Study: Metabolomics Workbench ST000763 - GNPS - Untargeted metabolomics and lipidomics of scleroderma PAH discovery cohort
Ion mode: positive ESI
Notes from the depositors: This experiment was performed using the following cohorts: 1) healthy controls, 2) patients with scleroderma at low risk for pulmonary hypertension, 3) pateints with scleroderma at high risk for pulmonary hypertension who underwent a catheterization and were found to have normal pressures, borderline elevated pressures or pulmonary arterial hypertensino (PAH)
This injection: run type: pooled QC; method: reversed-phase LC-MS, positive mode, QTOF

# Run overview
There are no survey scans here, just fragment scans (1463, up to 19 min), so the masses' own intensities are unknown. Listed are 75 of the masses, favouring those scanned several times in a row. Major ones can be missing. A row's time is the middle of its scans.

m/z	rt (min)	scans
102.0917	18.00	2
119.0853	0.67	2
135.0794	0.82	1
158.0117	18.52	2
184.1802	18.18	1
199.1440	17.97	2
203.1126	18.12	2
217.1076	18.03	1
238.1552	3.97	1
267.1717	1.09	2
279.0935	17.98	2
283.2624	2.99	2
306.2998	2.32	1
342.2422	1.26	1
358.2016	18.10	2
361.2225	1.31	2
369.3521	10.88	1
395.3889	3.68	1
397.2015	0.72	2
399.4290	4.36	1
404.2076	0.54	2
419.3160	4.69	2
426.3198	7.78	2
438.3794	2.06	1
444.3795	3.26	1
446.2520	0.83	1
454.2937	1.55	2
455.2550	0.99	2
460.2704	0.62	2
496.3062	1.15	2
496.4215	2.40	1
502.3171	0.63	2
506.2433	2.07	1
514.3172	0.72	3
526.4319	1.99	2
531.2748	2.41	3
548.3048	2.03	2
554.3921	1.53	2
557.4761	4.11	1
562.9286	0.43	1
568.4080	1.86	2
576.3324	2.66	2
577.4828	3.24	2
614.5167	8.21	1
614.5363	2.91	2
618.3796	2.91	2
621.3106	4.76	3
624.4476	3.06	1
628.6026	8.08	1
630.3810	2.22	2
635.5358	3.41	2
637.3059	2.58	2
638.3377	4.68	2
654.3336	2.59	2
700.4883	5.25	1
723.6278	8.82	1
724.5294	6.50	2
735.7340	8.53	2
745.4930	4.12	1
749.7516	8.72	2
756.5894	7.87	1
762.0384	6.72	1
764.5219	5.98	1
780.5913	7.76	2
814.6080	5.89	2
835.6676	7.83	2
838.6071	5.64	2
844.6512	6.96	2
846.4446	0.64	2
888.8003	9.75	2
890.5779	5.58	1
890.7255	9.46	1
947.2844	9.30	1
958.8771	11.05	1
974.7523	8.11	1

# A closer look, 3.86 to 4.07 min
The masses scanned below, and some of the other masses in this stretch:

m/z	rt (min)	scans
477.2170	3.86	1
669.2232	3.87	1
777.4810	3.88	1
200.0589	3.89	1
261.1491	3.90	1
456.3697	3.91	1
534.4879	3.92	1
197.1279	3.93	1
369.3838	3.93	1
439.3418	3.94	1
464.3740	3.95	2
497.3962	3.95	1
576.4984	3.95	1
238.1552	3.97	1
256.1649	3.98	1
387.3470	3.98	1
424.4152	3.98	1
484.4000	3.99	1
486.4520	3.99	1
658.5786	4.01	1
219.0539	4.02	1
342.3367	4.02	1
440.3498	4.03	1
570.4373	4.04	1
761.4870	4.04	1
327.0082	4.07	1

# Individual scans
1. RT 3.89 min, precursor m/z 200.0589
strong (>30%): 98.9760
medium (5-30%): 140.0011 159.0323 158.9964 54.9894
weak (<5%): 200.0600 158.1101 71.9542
Likely calcium adduct ion: CaC7H14NO3+. (p = 0.58)

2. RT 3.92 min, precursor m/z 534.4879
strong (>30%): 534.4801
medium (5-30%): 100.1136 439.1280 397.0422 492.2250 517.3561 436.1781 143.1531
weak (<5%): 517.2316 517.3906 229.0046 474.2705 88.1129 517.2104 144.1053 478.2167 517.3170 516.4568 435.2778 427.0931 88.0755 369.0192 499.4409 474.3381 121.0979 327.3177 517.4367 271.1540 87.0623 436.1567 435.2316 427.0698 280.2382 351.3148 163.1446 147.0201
Fragments with one fitting formula: 88.1129 C5H14N+, 88.0755 C4H10NO+. No confident formula. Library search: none.

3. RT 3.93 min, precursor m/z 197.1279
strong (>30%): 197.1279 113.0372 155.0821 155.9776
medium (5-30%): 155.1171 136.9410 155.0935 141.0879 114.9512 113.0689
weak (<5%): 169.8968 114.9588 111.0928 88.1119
Composition C10H17N2O2+; not identified further. A better scan would help confirm this.

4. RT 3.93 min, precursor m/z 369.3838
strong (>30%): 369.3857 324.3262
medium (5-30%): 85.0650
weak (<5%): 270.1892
[M+H]+ of C23H48N2O; probably Stearamidopropyl dimethylamine, CCCCCCCCCCCCCCCCCC(=O)NCCCN(C)C or a near isomer. (p = 0.80). Class: Fatty Acyls.
Peaks: 369.3857: C23H49N2O+ (precursor); 324.3262: C21H42NO+; 85.0650: C5H9O+

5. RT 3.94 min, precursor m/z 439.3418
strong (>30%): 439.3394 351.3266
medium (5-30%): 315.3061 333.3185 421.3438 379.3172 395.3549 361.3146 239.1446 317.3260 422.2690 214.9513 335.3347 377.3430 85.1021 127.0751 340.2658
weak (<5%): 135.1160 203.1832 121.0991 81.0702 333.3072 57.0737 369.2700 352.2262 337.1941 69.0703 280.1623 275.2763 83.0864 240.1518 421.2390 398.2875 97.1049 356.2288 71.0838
Fragments with one fitting formula: 85.1021 C6H13+, 83.0864 C6H11+, 81.0702 C6H9+, 69.0703 C5H9+. No confident formula. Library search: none.

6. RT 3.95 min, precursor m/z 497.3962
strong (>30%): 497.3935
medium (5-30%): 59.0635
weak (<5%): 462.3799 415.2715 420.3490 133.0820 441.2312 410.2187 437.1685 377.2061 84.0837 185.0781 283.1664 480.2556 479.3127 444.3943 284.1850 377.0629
Composition C28H53N2O5+; not identified further. Another ion of the same compound would help confirm this.

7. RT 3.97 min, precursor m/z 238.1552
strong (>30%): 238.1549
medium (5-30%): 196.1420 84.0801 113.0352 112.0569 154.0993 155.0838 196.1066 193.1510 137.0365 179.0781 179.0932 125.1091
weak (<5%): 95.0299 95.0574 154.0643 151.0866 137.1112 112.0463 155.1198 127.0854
Composition C12H20N3O2+; not identified further. Another ion of the same compound would help confirm this.

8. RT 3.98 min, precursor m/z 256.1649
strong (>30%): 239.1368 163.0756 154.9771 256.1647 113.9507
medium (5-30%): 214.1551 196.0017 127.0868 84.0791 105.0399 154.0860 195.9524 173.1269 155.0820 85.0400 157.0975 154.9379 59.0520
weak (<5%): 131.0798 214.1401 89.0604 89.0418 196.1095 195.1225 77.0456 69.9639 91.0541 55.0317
Precursor loses C2H2O to 214.1551. Fragments with one fitting formula: 157.0975 C7H13N2O2+, 155.0820 C7H11N2O2+, 85.0400 C3H5N2O+. No confident formula. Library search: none.

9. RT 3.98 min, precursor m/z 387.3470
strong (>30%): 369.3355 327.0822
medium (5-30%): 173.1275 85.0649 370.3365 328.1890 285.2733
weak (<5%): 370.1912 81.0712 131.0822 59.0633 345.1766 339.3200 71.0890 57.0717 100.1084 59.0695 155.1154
A weak lead: MG 20:0, C23H46O4, [M+H]+. (p = 0.52).
Peaks: 369.3355: C23H45O3+; 85.0649: C5H9O+

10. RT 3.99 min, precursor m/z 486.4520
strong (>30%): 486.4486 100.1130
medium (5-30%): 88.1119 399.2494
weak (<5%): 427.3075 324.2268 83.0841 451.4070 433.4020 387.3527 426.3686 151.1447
Fragments with one fitting formula: 100.1130 C6H14N+, 88.1119 C5H14N+. Candidate ion formulas, none certain: C29H60NO4+, score 0.47. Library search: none.

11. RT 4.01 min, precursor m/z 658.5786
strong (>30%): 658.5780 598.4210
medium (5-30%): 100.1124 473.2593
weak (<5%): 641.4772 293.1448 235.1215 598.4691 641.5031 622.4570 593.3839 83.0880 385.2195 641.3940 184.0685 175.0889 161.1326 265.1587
Best ion formula, uncertain: C42H76NO4+. A better scan would help confirm this.

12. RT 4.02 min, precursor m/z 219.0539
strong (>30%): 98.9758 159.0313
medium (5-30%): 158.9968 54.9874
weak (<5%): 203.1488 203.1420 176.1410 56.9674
Likely metal adduct ion. (p = 0.60)

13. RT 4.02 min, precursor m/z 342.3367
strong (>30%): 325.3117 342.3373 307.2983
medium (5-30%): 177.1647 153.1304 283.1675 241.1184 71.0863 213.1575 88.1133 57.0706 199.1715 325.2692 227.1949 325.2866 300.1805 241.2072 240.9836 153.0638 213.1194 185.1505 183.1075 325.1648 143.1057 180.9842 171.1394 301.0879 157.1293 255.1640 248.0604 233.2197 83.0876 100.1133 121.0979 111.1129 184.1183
Composition C21H44NO2+; not identified further. (p = 0.97).
Peaks: 342.3373: C21H44NO2+ (precursor); 325.3117: C21H41O2+; 177.1647: C13H21+; 71.0863: C5H11+; 57.0706: C4H9+

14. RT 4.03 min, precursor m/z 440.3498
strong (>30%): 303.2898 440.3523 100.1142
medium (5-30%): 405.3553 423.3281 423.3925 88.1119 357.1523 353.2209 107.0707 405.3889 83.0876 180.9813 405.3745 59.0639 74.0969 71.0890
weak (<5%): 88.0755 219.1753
Fragments with one fitting formula: 107.0707 C4H11O3+, 88.1119 C5H14N+, 74.0969 C4H12N+. No confident formula. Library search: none.

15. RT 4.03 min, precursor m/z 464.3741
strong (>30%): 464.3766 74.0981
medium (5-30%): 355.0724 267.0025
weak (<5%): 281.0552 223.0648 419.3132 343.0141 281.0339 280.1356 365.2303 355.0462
Best ion formula, uncertain: C28H50NO4+. A better scan would help confirm this.

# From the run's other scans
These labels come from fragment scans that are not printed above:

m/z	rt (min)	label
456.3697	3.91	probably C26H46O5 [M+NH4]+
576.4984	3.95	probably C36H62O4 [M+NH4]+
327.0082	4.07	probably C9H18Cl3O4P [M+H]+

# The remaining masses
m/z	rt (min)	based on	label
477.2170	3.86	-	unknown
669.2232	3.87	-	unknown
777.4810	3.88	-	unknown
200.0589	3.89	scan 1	probably a calcium adduct ion
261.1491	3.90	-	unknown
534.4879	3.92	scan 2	unknown
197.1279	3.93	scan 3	probably C10H17N2O2+
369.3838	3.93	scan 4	likely Stearamidopropyl dimethylamine or an isomer, C23H48N2O [M+H]+, usually a lab contaminant
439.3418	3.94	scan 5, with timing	probably [M+H]+ of the molecule that gives 456.3697 (C26H46O5)
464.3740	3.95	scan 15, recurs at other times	tentatively C28H50NO4+ (perhaps background, or a peak's tail)
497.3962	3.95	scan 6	probably C28H53N2O5+
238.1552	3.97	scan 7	probably C12H20N3O2+
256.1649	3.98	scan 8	unknown
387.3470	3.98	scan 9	tentatively MG 20:0, C23H46O4 [M+H]+
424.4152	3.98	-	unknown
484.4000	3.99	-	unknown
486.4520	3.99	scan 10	unknown
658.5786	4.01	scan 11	tentatively C42H76NO4+
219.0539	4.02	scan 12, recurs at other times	probably a metal adduct ion (perhaps background, or a peak's tail)
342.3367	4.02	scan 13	C21H44NO2+
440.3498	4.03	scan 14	unknown
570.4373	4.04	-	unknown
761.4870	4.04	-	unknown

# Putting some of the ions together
- At 3.91 min, 2 masses probably come from one molecule, C26H46O5: 456.3697 [M+NH4]+ and 439.3418 [M+H]+.